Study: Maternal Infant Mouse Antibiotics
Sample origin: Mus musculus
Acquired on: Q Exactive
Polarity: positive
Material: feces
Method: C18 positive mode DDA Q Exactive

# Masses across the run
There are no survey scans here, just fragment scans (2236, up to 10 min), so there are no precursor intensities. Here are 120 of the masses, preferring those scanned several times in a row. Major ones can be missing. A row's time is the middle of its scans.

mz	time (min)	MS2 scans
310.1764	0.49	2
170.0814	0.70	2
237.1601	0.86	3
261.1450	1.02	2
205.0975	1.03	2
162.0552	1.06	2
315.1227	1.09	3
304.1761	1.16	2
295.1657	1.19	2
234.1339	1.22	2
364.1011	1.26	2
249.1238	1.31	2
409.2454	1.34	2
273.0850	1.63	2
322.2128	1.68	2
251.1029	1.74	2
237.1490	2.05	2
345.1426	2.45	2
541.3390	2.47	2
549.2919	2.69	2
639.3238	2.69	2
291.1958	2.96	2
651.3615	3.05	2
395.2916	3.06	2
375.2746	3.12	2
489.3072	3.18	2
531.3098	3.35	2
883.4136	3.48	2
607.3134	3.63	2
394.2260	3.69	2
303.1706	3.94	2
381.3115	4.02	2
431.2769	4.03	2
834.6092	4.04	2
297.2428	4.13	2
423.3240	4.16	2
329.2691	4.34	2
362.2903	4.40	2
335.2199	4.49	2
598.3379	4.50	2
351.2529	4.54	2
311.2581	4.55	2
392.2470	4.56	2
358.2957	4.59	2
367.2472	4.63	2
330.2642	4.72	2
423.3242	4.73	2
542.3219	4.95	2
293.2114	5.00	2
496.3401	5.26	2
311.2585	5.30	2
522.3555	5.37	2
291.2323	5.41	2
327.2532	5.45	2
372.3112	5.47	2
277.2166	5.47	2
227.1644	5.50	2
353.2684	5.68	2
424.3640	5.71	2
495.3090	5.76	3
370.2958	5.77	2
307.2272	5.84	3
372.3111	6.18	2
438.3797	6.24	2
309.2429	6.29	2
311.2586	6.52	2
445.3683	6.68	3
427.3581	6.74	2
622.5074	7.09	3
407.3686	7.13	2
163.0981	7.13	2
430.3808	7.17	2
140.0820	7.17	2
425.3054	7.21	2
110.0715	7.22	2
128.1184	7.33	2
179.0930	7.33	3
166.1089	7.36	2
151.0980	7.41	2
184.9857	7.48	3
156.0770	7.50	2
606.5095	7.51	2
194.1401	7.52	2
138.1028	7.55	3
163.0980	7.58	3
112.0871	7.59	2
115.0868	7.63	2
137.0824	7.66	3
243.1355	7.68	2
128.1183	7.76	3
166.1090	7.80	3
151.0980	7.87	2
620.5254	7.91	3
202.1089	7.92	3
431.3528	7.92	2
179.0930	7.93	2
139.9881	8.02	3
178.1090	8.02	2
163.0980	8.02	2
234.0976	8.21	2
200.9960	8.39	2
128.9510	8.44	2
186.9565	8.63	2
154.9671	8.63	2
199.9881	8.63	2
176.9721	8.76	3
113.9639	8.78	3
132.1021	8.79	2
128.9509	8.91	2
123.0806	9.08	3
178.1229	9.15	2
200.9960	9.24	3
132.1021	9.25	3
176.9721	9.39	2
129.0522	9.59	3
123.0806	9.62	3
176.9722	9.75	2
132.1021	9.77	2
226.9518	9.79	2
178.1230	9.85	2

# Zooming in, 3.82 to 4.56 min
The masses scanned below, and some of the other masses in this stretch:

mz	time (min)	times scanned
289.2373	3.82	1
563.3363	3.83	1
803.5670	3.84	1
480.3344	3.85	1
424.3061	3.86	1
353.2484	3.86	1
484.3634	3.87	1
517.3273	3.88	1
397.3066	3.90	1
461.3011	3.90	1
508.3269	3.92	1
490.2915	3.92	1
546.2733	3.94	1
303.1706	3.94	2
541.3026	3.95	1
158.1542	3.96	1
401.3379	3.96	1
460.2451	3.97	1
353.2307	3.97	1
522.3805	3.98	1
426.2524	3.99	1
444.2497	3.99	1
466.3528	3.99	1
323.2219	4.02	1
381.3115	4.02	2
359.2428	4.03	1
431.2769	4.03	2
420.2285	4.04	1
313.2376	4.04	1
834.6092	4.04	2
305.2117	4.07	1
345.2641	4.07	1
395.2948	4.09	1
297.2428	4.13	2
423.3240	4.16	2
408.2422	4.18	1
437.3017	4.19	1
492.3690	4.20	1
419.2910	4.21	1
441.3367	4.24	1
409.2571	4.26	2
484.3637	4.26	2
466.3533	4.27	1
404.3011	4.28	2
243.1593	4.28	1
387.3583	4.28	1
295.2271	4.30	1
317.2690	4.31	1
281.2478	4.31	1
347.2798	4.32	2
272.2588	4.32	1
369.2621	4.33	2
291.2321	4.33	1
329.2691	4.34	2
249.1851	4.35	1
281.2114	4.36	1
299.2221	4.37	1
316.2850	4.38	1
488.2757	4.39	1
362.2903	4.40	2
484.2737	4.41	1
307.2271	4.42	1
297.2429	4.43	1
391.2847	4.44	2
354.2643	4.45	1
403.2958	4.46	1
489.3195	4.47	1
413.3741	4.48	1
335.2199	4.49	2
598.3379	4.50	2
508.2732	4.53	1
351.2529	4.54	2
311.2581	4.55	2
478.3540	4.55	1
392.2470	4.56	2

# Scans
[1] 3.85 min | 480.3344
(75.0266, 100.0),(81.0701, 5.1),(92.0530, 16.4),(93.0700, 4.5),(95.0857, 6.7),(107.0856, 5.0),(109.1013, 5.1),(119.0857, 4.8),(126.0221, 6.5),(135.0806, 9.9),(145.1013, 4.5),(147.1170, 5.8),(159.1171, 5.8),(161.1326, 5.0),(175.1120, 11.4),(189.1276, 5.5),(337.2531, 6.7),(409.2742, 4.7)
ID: Fragments with one fitting formula: 161.1326 C12H17+, 159.1171 C12H15+, 147.1170 C11H15+, 135.0806 C9H11O+, 109.1013 C8H13+, 107.0856 C8H11+, 95.0857 C7H11+, 81.0701 C6H9+.

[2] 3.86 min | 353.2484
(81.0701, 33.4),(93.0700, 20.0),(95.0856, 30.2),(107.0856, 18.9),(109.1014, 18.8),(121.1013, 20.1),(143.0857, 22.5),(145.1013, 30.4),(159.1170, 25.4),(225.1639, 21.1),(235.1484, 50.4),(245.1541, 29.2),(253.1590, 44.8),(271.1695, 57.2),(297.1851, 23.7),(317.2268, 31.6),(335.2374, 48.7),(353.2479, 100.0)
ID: The ion is C24H33O2+. Confidence 0.99. Likely class: Steroids and steroid derivatives. May be an in-source fragment.
Peaks: 353.2479 = precursor; 335.2374 = C24H31O+ (loss of H2O); 317.2268 = C24H29+ (loss of 2 H2O); 297.1851 = C20H25O2+ (loss of C4H8); 271.1695 = C18H23O2+ (loss of C6H10); 253.1590 = C18H21O+ (loss of C6H12O); 245.1541 = C16H21O2+ (loss of C8H12); 235.1484 = C18H19+ (loss of C6H14O2); 225.1639 = C17H21+ (loss of C7H12O2); 159.1170 = C12H15+ (loss of C12H18O2); 145.1013 = C11H13+; 143.0857 = C11H11+; 109.1014 = C8H13+; 107.0856 = C8H11+; 95.0856 = C7H11+; 93.0700 = C7H9+; 81.0701 = C6H9+

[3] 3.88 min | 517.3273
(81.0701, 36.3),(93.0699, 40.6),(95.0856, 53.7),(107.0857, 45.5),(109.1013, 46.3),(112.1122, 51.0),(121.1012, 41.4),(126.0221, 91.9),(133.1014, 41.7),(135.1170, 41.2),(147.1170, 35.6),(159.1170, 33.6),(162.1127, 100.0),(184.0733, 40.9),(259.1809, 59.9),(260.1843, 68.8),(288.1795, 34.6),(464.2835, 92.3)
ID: Fragments with one fitting formula: 162.1127 C7H16NO3+, 159.1170 C12H15+, 147.1170 C11H15+, 112.1122 C7H14N+, 109.1013 C8H13+, 107.0857 C8H11+, 95.0856 C7H11+, 93.0699 C7H9+, 81.0701 C6H9+.

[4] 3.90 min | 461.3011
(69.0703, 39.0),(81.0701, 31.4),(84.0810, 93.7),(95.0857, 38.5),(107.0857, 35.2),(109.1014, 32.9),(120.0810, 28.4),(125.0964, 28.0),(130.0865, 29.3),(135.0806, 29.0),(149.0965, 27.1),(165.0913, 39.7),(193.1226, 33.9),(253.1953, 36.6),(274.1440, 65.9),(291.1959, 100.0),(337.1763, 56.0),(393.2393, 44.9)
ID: The ion is C26H41N2O5+. This scan alone may not settle the call. Confidence 0.96.
Peaks: 393.2393 = C21H33N2O5+ (loss of C5H8); 337.1763 = C17H25N2O5+ (loss of C9H16); 291.1959 = C18H27O3+ (loss of C8H14N2O2); 274.1440 = C16H20NO3+ (loss of C10H21NO2); 253.1953 = C19H25+; 193.1226 = C12H17O2+; 165.0913 = C10H13O2+; 149.0965 = C10H13O+; 135.0806 = C9H11O+; 130.0865 = C6H12NO2+; 125.0964 = C8H13O+; 120.0810 = C8H10N+; 109.1014 = C8H13+; 107.0857 = C8H11+; 95.0857 = C7H11+; 84.0810 = C5H10N+; 81.0701 = C6H9+; 69.0703 = C5H9+

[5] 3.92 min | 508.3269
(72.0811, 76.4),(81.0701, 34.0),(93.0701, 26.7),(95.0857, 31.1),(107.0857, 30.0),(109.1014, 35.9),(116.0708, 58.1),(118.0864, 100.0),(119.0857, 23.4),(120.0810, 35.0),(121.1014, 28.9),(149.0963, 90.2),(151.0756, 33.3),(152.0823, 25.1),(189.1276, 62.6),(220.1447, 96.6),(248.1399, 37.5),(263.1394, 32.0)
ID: The ion is C28H46NO7+. This scan alone may not settle the call. Confidence 0.93.
Peaks: 189.1276 = C13H17O+; 151.0756 = C9H11O2+; 149.0963 = C10H13O+; 120.0810 = C8H10N+; 119.0857 = C9H11+; 118.0864 = C5H12NO2+; 116.0708 = C5H10NO2+; 109.1014 = C8H13+; 107.0857 = C8H11+; 95.0857 = C7H11+; 93.0701 = C7H9+; 81.0701 = C6H9+; 72.0811 = C4H10N+

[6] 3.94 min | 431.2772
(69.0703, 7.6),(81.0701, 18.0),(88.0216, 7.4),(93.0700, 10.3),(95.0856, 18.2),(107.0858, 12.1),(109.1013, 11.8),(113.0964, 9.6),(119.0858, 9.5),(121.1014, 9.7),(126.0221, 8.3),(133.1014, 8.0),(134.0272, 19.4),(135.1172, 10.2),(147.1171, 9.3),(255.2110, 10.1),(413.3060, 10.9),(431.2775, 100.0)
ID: C24H40NaO5+; most likely C24H40O5 as [M+Na]+. No structure assigned. Confidence 0.93. Likely class: Steroids and steroid derivatives.
Peaks: 431.2775 = precursor; 255.2110 = C19H27+; 147.1171 = C11H15+; 119.0858 = C9H11+; 113.0964 = C7H13O+; 109.1013 = C8H13+; 107.0858 = C8H11+; 95.0856 = C7H11+; 93.0700 = C7H9+; 81.0701 = C6H9+; 69.0703 = C5H9+

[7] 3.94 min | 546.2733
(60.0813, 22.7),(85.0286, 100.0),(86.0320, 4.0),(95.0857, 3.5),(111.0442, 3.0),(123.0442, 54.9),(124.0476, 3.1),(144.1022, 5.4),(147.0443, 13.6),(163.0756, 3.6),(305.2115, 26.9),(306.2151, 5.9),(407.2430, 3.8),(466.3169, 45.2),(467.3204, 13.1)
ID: C26H44NO9S+; most likely C26H43NO9S as [M+H]+. No structure assigned. Confidence 0.95.
Peaks: 466.3169 = C26H44NO6+ (loss of SO3); 305.2115 = C19H29O3+; 147.0443 = C9H7O2+; 144.1022 = C7H14NO2+; 123.0442 = C7H7O2+; 85.0286 = C4H5O2+; 60.0813 = C3H10N+
Candidates for C26H43NO9S [M+H]+, with the chance of each: C[N+](C)(C)CC(CC(=O)[O-])OC(=O)CCCCCCCCCCCCc1cc(O)cc(OS(=O)(=O)O)c1 (in silico): 22%; none of these: 78%

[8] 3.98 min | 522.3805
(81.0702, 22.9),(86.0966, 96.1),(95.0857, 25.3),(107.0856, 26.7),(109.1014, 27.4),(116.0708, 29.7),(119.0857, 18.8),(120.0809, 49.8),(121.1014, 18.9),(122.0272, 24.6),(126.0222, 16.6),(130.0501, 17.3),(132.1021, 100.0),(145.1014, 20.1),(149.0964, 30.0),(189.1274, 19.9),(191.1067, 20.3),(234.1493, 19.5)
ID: C30H52NO6+; most likely C30H51NO6 as [M+H]+. No structure assigned. Confidence 0.82.
Peaks: 234.1493 = C14H20NO2+; 191.1067 = C12H15O2+; 189.1274 = C13H17O+; 149.0964 = C10H13O+; 145.1014 = C11H13+; 132.1021 = C6H14NO2+; 130.0501 = C5H8NO3+; 120.0809 = C8H10N+; 119.0857 = C9H11+; 116.0708 = C5H10NO2+; 109.1014 = C8H13+; 107.0856 = C8H11+; 95.0857 = C7H11+; 86.0966 = C5H12N+; 81.0702 = C6H9+

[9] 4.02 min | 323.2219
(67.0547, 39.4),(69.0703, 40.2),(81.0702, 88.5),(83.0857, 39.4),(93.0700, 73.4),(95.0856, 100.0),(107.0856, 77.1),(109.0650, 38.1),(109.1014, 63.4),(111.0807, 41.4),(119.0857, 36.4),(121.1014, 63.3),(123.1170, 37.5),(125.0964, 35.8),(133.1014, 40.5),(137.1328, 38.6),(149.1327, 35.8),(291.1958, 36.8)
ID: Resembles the [M+H-H2O]+ spectrum of FA 18:3;O2 (m/z 293.2111); the precursor differs by +CH2O. Ion formula C19H31O4+. The formula is firmer than the structure.
Peaks: 125.0964 = C8H13O+ (loss of C11H18O3); 123.1170 = C9H15+; 119.0857 = C9H11+; 111.0807 = C7H11O+; 109.1014 = C8H13+; 109.0650 = C7H9O+; 107.0856 = C8H11+; 95.0856 = C7H11+; 93.0700 = C7H9+; 83.0857 = C6H11+; 81.0702 = C6H9+; 69.0703 = C5H9+; 67.0547 = C5H7+

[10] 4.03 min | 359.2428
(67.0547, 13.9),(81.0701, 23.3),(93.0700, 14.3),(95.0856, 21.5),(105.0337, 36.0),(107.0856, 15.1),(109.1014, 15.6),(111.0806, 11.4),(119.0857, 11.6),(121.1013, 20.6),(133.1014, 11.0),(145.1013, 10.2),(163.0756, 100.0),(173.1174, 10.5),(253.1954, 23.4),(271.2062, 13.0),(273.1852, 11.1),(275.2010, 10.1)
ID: C19H35O6+; most likely C19H34O6 as [M+H]+. No structure assigned. Confidence 0.95.
Peaks: 275.2010 = C18H27O2+; 273.1852 = C18H25O2+; 173.1174 = C9H17O3+ (loss of C10H18O3); 163.0756 = C10H11O2+; 145.1013 = C11H13+; 119.0857 = C9H11+; 111.0806 = C7H11O+; 109.1014 = C8H13+; 107.0856 = C8H11+; 105.0337 = C7H5O+; 95.0856 = C7H11+; 93.0700 = C7H9+; 81.0701 = C6H9+; 67.0547 = C5H7+

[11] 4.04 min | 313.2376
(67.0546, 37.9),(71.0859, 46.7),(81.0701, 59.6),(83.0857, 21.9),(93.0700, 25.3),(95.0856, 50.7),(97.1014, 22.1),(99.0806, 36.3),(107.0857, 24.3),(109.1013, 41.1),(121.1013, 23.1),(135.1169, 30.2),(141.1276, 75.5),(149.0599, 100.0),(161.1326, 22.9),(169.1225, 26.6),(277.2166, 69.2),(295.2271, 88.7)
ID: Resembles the [M+H]+ spectrum of FA 18:2;O (m/z 297.2424); the precursor differs by +O. That gives C18H32O4 ([M+H]+). Treat the relationship as a lead only.
Peaks: 295.2271 = C18H31O3+ (loss of H2O); 277.2166 = C18H29O2+ (loss of 2 H2O); 169.1225 = C10H17O2+ (loss of C8H16O2); 161.1326 = C12H17+; 109.1013 = C8H13+; 107.0857 = C8H11+; 99.0806 = C6H11O+; 97.1014 = C7H13+; 95.0856 = C7H11+; 93.0700 = C7H9+; 83.0857 = C6H11+; 81.0701 = C6H9+; 71.0859 = C5H11+; 67.0546 = C5H7+

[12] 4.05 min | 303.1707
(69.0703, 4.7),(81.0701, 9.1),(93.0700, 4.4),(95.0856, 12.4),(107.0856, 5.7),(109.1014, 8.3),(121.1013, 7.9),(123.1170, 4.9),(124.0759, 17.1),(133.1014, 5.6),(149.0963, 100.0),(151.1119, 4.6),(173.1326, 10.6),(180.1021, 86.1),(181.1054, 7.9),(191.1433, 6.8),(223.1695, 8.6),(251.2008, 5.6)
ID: Tentative composition C17H23N2O3+. Confidence 0.78.
Peaks: 191.1433 = C13H19O+ (loss of C4H4N2O2); 180.1021 = C10H14NO2+ (loss of C7H9NO); 173.1326 = C13H17+ (loss of C4H6N2O3); 151.1119 = C10H15O+ (loss of C7H8N2O2); 149.0963 = C10H13O+ (loss of C7H10N2O2); 124.0759 = C7H10NO+ (loss of C10H13NO2); 123.1170 = C9H15+ (loss of C8H8N2O3); 109.1014 = C8H13+ (loss of C9H10N2O3); 107.0856 = C8H11+ (loss of C9H12N2O3); 95.0856 = C7H11+; 93.0700 = C7H9+; 81.0701 = C6H9+; 69.0703 = C5H9+

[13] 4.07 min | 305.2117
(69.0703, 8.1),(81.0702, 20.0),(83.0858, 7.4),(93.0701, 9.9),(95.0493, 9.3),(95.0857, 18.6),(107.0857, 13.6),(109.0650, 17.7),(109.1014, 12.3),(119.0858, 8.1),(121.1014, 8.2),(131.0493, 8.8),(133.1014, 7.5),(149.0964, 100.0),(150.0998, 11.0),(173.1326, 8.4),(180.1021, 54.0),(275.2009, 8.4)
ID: The ion is C19H29O3+. This scan alone may not settle the call. Confidence 0.95.
Peaks: 275.2009 = C18H27O2+ (loss of CH2O); 173.1326 = C13H17+ (loss of C6H12O3); 149.0964 = C10H13O+ (loss of C9H16O2); 131.0493 = C9H7O+ (loss of C10H22O2); 119.0858 = C9H11+ (loss of C10H18O3); 109.1014 = C8H13+ (loss of C11H16O3); 109.0650 = C7H9O+ (loss of C12H20O2); 107.0857 = C8H11+ (loss of C11H18O3); 95.0857 = C7H11+; 95.0493 = C6H7O+; 93.0701 = C7H9+; 83.0858 = C6H11+; 81.0702 = C6H9+; 69.0703 = C5H9+

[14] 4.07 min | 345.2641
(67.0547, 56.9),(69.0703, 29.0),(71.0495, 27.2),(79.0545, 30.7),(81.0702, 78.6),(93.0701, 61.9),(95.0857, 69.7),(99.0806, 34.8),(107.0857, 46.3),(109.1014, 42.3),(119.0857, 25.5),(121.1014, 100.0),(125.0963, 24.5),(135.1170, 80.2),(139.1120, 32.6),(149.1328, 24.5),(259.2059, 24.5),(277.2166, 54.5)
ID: C19H37O5+; most likely C19H36O5 as [M+H]+. No structure assigned. Confidence 0.99.
Peaks: 277.2166 = C18H29O2+; 259.2059 = C18H27O+; 149.1328 = C11H17+; 139.1120 = C9H15O+; 125.0963 = C8H13O+; 119.0857 = C9H11+; 109.1014 = C8H13+; 107.0857 = C8H11+; 99.0806 = C6H11O+; 95.0857 = C7H11+; 93.0701 = C7H9+; 81.0702 = C6H9+; 79.0545 = C6H7+; 71.0495 = C4H7O+; 69.0703 = C5H9+; 67.0547 = C5H7+

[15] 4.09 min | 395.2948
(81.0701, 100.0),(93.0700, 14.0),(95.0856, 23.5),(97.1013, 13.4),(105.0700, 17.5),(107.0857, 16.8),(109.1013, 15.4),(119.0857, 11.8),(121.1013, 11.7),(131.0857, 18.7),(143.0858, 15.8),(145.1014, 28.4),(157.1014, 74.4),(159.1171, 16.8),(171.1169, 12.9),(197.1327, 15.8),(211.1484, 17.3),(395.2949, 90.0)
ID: The ion is C27H39O2+. Confidence 1.00. Likely class: Steroids and steroid derivatives.
Peaks: 395.2949 = precursor; 211.1484 = C16H19+ (loss of C11H20O2); 197.1327 = C15H17+ (loss of C12H22O2); 171.1169 = C13H15+; 159.1171 = C12H15+; 157.1014 = C12H13+; 145.1014 = C11H13+; 143.0858 = C11H11+; 131.0857 = C10H11+; 119.0857 = C9H11+; 109.1013 = C8H13+; 107.0857 = C8H11+; 105.0700 = C8H9+; 97.1013 = C7H13+; 95.0856 = C7H11+; 93.0700 = C7H9+; 81.0701 = C6H9+

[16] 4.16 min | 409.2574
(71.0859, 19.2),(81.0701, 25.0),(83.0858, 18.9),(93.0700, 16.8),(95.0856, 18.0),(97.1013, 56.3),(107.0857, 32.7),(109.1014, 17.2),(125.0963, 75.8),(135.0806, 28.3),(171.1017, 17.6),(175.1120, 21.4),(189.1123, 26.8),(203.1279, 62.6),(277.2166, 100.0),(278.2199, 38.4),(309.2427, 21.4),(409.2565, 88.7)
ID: Fragments with one fitting formula: 171.1017 C9H15O3+, 135.0806 C9H11O+, 125.0963 C8H13O+, 109.1014 C8H13+, 107.0857 C8H11+, 97.1013 C7H13+, 95.0856 C7H11+, 93.0700 C7H9+, 83.0858 C6H11+, 81.0701 C6H9+, 71.0859 C5H11+. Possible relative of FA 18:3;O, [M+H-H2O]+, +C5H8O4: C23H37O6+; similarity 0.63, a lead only.

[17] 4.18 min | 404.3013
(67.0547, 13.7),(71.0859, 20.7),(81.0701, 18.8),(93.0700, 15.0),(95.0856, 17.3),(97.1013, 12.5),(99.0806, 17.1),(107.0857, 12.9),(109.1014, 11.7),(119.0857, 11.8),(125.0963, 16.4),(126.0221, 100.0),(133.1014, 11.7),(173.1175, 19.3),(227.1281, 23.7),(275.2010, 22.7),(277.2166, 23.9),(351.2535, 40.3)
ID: C21H42NO6+; most likely C21H38O6 as [M+NH4]+. No structure assigned. Confidence 0.96.
Peaks: 351.2535 = C21H35O4+ (loss of 2 H2O + NH3); 277.2166 = C18H29O2+; 275.2010 = C18H27O2+; 173.1175 = C9H17O3+; 125.0963 = C8H13O+; 119.0857 = C9H11+; 109.1014 = C8H13+; 107.0857 = C8H11+; 99.0806 = C6H11O+; 97.1013 = C7H13+; 95.0856 = C7H11+; 93.0700 = C7H9+; 81.0701 = C6H9+; 71.0859 = C5H11+; 67.0547 = C5H7+

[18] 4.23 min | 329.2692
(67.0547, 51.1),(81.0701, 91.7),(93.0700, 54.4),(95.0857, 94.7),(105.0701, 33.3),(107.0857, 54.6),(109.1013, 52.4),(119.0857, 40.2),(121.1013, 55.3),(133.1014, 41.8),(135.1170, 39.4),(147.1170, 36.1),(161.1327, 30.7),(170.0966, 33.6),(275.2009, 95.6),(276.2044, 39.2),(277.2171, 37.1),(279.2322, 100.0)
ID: C19H37O4+; most likely C19H36O4 as [M+H]+. No structure assigned. Confidence 0.82.
Peaks: 279.2322 = C18H31O2+; 277.2171 = C18H29O2+; 161.1327 = C12H17+; 147.1170 = C11H15+; 119.0857 = C9H11+; 109.1013 = C8H13+; 107.0857 = C8H11+; 105.0701 = C8H9+; 95.0857 = C7H11+; 93.0700 = C7H9+; 81.0701 = C6H9+; 67.0547 = C5H7+

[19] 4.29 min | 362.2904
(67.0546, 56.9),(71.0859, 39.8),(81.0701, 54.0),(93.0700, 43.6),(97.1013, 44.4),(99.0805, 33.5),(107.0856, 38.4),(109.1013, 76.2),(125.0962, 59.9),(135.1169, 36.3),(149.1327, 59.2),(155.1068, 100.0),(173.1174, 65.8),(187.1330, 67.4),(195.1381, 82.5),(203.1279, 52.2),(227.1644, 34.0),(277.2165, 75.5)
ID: C19H40NO5+; most likely C19H36O5 as [M+NH4]+. No structure assigned. Confidence 0.97. Likely class: Fatty Acyls.
Peaks: 277.2165 = C18H29O2+; 203.1279 = C10H19O4+ (loss of C9H21NO); 195.1381 = C12H19O2+; 187.1330 = C10H19O3+ (loss of C9H21NO2); 173.1174 = C9H17O3+ (loss of C10H23NO2); 155.1068 = C9H15O2+; 149.1327 = C11H17+; 125.0962 = C8H13O+; 109.1013 = C8H13+; 107.0856 = C8H11+; 99.0805 = C6H11O+; 97.1013 = C7H13+; 93.0700 = C7H9+; 81.0701 = C6H9+; 71.0859 = C5H11+; 67.0546 = C5H7+

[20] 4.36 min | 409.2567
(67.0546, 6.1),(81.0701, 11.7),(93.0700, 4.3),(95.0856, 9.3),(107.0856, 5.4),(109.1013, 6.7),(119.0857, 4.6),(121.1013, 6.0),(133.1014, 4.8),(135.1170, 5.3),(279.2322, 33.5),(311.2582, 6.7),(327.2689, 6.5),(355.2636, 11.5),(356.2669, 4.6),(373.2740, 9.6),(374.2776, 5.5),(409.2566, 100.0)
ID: Comes out with scan 17, and the two masses fit one molecule, C21H38O6, as [M+NH4]+ there and [M+Na]+ here. The ion is then C21H38NaO6+.
Peaks: 409.2566 = precursor; 311.2582 = C19H35O3+ (loss of C2H3NaO3); 279.2322 = C18H31O2+ (loss of C3H7NaO4); 119.0857 = C9H11+; 109.1013 = C8H13+; 107.0856 = C8H11+; 95.0856 = C7H11+; 93.0700 = C7H9+; 81.0701 = C6H9+; 67.0546 = C5H7+

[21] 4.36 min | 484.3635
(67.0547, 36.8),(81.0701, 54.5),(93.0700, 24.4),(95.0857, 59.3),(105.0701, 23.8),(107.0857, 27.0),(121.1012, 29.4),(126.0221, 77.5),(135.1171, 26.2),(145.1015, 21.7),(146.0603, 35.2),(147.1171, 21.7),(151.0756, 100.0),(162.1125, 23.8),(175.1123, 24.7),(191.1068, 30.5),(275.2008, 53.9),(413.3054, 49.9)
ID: The ion is C27H50NO6+. This scan alone may not settle the call. Confidence 0.96.
Peaks: 413.3054 = C27H41O3+; 191.1068 = C12H15O2+; 175.1123 = C12H15O+; 162.1125 = C7H16NO3+; 151.0756 = C9H11O2+; 147.1171 = C11H15+; 145.1015 = C11H13+; 107.0857 = C8H11+; 105.0701 = C8H9+; 95.0857 = C7H11+; 93.0700 = C7H9+; 81.0701 = C6H9+; 67.0547 = C5H7+

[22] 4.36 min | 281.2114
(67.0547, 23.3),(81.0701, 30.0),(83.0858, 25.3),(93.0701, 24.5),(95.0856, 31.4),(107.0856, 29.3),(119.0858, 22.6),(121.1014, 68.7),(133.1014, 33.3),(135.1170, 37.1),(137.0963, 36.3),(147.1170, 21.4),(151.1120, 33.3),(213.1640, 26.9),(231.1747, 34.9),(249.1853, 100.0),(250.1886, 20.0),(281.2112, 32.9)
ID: The ion is C17H29O3+. Confidence 1.00.
Peaks: 281.2112 = precursor; 249.1853 = C16H25O2+ (loss of CH4O); 231.1747 = C16H23O+; 213.1640 = C16H21+; 151.1120 = C10H15O+ (loss of C7H14O2); 147.1170 = C11H15+ (loss of C6H14O3); 137.0963 = C9H13O+ (loss of C8H16O2); 119.0858 = C9H11+ (loss of C8H18O3); 107.0856 = C8H11+ (loss of C9H18O3); 95.0856 = C7H11+ (loss of C10H18O3); 93.0701 = C7H9+ (loss of C10H20O3); 83.0858 = C6H11+ (loss of C11H18O3); 81.0701 = C6H9+; 67.0547 = C5H7+

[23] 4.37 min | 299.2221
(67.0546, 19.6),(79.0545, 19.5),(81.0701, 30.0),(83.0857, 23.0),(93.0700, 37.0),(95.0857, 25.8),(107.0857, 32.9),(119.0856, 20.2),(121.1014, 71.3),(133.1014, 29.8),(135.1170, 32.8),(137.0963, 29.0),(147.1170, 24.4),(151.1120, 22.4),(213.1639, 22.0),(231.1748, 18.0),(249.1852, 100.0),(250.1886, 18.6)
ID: The ion is C17H31O4+. Confidence 1.00.
Peaks: 249.1852 = C16H25O2+; 231.1748 = C16H23O+; 213.1639 = C16H21+; 151.1120 = C10H15O+ (loss of C7H16O3); 147.1170 = C11H15+; 137.0963 = C9H13O+ (loss of C8H18O3); 119.0856 = C9H11+; 107.0857 = C8H11+ (loss of C9H20O4); 95.0857 = C7H11+; 93.0700 = C7H9+; 83.0857 = C6H11+; 81.0701 = C6H9+; 79.0545 = C6H7+; 67.0546 = C5H7+

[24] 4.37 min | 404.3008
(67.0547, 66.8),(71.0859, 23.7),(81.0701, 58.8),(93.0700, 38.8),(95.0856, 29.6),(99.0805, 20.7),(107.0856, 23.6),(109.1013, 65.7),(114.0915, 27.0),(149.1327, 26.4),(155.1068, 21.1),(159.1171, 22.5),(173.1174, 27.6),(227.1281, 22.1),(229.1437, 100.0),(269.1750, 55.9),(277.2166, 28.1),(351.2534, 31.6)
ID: The ion is C21H42NO6+. Confidence 0.99.
Peaks: 351.2534 = C21H35O4+ (loss of 2 H2O + NH3); 277.2166 = C18H29O2+; 229.1437 = C12H21O4+ (loss of C9H21NO2); 173.1174 = C9H17O3+; 159.1171 = C12H15+; 155.1068 = C9H15O2+; 149.1327 = C11H17+; 109.1013 = C8H13+; 107.0856 = C8H11+; 99.0805 = C6H11O+; 95.0856 = C7H11+; 93.0700 = C7H9+; 81.0701 = C6H9+; 71.0859 = C5H11+; 67.0547 = C5H7+

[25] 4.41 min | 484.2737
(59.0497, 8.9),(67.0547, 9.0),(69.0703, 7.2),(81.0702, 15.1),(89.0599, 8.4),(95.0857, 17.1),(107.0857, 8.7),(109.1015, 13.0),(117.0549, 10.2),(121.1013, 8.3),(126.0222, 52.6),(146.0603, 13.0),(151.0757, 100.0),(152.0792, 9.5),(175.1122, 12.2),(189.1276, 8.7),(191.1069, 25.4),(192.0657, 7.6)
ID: C25H42NO6S+; most likely C25H41NO6S as [M+H]+. No structure assigned. Confidence 0.93.
Peaks: 192.0657 = C10H10NO3+; 191.1069 = C12H15O2+; 189.1276 = C13H17O+; 175.1122 = C12H15O+; 151.0757 = C9H11O2+; 146.0603 = C9H8NO+; 126.0222 = C2H8NO3S+; 117.0549 = C5H9O3+; 109.1015 = C8H13+; 107.0857 = C8H11+; 95.0857 = C7H11+; 81.0702 = C6H9+; 69.0703 = C5H9+; 67.0547 = C5H7+; 59.0497 = C3H7O+
Candidates for C25H41NO6S [M+H]+, with the chance of each: Cc1c(O)cc2c(c1C)OC(C)(CCCC(C)CCCC(C)C(=O)NCCS(=O)(=O)O)CC2 (in silico): 11%; none of these: 89%

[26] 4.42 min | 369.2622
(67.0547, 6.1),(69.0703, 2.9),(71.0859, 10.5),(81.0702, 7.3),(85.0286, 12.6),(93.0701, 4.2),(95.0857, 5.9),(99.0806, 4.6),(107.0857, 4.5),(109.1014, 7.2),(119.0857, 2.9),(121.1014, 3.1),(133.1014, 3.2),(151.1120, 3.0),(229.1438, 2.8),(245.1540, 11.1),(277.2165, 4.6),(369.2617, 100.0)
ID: Tentative composition C19H38NaO5+. This scan alone may not settle the call. Confidence 0.71.
Peaks: 369.2617 = precursor; 277.2165 = C18H29O2+; 229.1438 = C12H21O4+; 151.1120 = C10H15O+; 119.0857 = C9H11+; 109.1014 = C8H13+; 107.0857 = C8H11+; 99.0806 = C6H11O+; 95.0857 = C7H11+; 93.0701 = C7H9+; 85.0286 = C4H5O2+; 81.0702 = C6H9+; 71.0859 = C5H11+; 69.0703 = C5H9+; 67.0547 = C5H7+

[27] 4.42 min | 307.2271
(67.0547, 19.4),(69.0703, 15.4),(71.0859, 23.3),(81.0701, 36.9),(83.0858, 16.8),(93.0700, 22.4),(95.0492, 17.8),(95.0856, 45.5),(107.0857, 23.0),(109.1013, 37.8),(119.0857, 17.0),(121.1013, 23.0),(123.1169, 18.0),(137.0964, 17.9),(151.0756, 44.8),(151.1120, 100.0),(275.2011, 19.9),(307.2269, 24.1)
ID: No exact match. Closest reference: FA 18:3;O ([M+H]+ 295.2268), shifted by +12.0000 (+C). Formula C19H30O3, [M+H]+. The link is tentative.
Peaks: 307.2269 = precursor; 151.1120 = C10H15O+ (loss of C9H16O2); 137.0964 = C9H13O+ (loss of C10H18O2); 123.1169 = C9H15+ (loss of C10H16O3); 119.0857 = C9H11+ (loss of C10H20O3); 109.1013 = C8H13+ (loss of C11H18O3); 107.0857 = C8H11+; 95.0856 = C7H11+; 95.0492 = C6H7O+; 93.0700 = C7H9+; 83.0858 = C6H11+; 81.0701 = C6H9+; 71.0859 = C5H11+; 69.0703 = C5H9+; 67.0547 = C5H7+

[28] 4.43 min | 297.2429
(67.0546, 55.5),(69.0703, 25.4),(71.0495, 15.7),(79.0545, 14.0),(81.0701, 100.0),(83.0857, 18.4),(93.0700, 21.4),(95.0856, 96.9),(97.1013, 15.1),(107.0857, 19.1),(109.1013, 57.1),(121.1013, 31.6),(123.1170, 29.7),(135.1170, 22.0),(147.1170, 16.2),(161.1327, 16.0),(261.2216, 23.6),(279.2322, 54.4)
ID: A weak lead: FA 18:1;O2, C18H34O4, [M+H-H2O]+. Confidence 0.55.
Peaks: 279.2322 = C18H31O2+ (loss of H2O); 261.2216 = C18H29O+ (loss of 2 H2O); 161.1327 = C12H17+; 147.1170 = C11H15+; 123.1170 = C9H15+ (loss of C9H18O3); 109.1013 = C8H13+ (loss of C10H20O3); 107.0857 = C8H11+ (loss of C10H22O3); 97.1013 = C7H13+; 95.0856 = C7H11+; 93.0700 = C7H9+; 83.0857 = C6H11+; 81.0701 = C6H9+; 79.0545 = C6H7+; 71.0495 = C4H7O+; 69.0703 = C5H9+; 67.0546 = C5H7+

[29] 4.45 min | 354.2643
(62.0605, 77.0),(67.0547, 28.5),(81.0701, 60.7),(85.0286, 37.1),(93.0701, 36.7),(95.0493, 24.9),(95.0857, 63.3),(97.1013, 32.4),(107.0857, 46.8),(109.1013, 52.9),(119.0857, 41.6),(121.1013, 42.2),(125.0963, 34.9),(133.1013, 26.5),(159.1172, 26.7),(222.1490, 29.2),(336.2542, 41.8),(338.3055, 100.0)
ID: C20H36NO4+; most likely C20H35NO4 as [M+H]+. No structure assigned. Confidence 0.82.
Peaks: 336.2542 = C20H34NO3+ (loss of H2O); 222.1490 = C13H20NO2+ (loss of C7H16O2); 159.1172 = C12H15+; 125.0963 = C8H13O+; 119.0857 = C9H11+; 109.1013 = C8H13+; 107.0857 = C8H11+; 97.1013 = C7H13+; 95.0857 = C7H11+; 95.0493 = C6H7O+; 93.0701 = C7H9+; 85.0286 = C4H5O2+; 81.0701 = C6H9+; 67.0547 = C5H7+; 62.0605 = C2H8NO+

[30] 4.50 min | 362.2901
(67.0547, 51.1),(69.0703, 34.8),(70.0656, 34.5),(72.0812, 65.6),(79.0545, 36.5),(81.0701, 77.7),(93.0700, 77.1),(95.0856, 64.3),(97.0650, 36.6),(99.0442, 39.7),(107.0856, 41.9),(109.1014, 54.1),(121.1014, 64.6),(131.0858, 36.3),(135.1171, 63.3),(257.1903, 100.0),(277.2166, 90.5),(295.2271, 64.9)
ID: Tentative composition C19H40NO5+. This scan alone may not settle the call. Confidence 0.89.
Peaks: 295.2271 = C18H31O3+; 277.2166 = C18H29O2+; 131.0858 = C10H11+; 109.1014 = C8H13+; 107.0856 = C8H11+; 99.0442 = C5H7O2+; 97.0650 = C6H9O+; 95.0856 = C7H11+; 93.0700 = C7H9+; 81.0701 = C6H9+; 79.0545 = C6H7+; 69.0703 = C5H9+; 67.0547 = C5H7+

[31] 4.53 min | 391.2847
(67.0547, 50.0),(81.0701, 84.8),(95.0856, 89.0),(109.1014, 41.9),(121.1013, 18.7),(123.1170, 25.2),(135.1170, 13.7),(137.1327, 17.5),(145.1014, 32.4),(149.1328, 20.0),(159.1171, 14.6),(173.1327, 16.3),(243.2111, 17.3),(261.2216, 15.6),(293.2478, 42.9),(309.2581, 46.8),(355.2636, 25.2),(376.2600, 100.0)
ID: The ion is C24H39O4+. Confidence 1.00.
Peaks: 355.2636 = C24H35O2+ (loss of 2 H2O); 309.2581 = C23H33+; 293.2478 = C19H33O2+ (loss of C5H6O2); 261.2216 = C18H29O+ (loss of C6H10O3); 243.2111 = C18H27+ (loss of C6H12O4); 173.1327 = C13H17+; 159.1171 = C12H15+; 149.1328 = C11H17+; 145.1014 = C11H13+; 137.1327 = C10H17+; 123.1170 = C9H15+; 109.1014 = C8H13+; 95.0856 = C7H11+; 81.0701 = C6H9+; 67.0547 = C5H7+
Candidates for C24H38O4 [M+H]+, with the chance of each: 3a,7k-chenodeoxy-cholic-acid, CC(CCC(=O)O)C1CCC2C3C(=O)CC4CC(O)CCC4(C)C3CCC12C: 8%; 3beta-Hydroxy-11-oxo-5beta-cholan-24-oic Acid, CC(CCC(=O)O)C1CCC2C3CCC4CC(O)CCC4(C)C3C(=O)CC12C: 5%; CC(CCC(=O)O)C1CCC2C3CC(=O)C4CC(O)CCC4(C)C3CCC12C: 5%; none of these: 82%

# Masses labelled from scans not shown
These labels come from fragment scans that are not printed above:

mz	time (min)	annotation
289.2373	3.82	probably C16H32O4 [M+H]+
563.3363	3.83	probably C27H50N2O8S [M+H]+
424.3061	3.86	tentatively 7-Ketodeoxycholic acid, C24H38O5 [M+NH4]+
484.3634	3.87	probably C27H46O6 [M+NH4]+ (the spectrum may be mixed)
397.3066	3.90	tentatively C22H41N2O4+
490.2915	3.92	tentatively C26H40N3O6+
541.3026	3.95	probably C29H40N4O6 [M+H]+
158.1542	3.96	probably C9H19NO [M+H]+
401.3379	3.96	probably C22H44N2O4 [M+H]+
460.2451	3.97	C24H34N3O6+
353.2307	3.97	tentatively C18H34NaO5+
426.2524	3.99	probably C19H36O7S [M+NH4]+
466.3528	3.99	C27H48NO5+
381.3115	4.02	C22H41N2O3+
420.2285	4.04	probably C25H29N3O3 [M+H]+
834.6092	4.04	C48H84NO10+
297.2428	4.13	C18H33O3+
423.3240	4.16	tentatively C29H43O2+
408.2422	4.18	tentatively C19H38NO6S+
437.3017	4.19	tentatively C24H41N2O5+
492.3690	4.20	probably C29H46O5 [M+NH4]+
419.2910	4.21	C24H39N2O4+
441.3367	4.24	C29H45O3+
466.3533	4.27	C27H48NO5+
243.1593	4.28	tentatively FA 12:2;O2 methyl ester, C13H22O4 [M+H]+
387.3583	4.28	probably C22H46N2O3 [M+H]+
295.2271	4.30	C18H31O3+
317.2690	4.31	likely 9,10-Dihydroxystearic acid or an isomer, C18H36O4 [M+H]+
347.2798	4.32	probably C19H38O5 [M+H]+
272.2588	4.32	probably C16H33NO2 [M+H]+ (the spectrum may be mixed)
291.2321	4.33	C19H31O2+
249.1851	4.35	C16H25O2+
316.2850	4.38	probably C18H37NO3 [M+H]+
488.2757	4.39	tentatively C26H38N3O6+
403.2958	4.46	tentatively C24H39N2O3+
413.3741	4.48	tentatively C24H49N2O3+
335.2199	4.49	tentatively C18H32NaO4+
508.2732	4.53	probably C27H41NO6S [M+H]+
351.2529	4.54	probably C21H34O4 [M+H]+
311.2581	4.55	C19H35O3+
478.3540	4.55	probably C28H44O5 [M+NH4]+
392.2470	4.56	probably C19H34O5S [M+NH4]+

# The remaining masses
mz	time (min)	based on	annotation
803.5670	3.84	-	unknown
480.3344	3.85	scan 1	unknown
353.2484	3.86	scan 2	C24H33O2+
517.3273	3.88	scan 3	unknown
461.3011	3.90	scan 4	probably C26H41N2O5+
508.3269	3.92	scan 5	probably C28H46NO7+
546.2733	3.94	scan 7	probably C26H43NO9S [M+H]+
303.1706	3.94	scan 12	tentatively C17H23N2O3+
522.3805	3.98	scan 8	probably C30H51NO6 [M+H]+
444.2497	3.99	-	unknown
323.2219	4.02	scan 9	C19H31O4+
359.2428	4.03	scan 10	probably C19H34O6 [M+H]+
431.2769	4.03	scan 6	probably C24H40O5 [M+Na]+
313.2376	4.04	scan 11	probably C18H32O4 [M+H]+
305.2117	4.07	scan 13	probably C19H29O3+
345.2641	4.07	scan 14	probably C19H36O5 [M+H]+
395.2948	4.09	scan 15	C27H39O2+
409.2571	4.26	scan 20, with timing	probably [M+Na]+ of the molecule that gives 404.3011 (C21H38O6)
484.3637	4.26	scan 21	probably C27H50NO6+
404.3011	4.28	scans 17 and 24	probably C21H38O6 [M+NH4]+
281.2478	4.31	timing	probably [M+H-2H2O]+ of the molecule that gives 317.2690 (likely 9,10-Dihydroxystearic acid or an isomer)
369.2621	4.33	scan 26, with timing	probably [M+Na]+ of the molecule that gives 347.2798 (C19H38O5)
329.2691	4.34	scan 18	probably C19H36O4 [M+H]+
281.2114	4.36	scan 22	C17H29O3+
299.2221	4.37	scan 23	C17H31O4+
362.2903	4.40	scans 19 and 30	probably C19H36O5 [M+NH4]+
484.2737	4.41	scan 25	probably C25H41NO6S [M+H]+
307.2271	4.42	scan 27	probably C19H30O3 [M+H]+
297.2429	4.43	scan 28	tentatively FA 18:1;O2, C18H34O4 [M+H-H2O]+
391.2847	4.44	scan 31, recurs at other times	C24H39O4+ (perhaps background, or a peak's tail)
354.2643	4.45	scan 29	probably C20H35NO4 [M+H]+
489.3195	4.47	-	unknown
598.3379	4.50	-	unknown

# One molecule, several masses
- At 4.28 min, 2 masses probably come from one molecule, C21H38O6: 404.3011 [M+NH4]+ and 409.2571 [M+Na]+.
- At 4.31 min, 2 masses probably come from one molecule, likely 9,10-Dihydroxystearic acid or an isomer (C18H36O4): 317.2690 [M+H]+ and 281.2478 [M+H-2H2O]+.
- At 4.32 min, 2 masses probably come from one molecule, C19H38O5: 347.2798 [M+H]+ and 369.2621 [M+Na]+.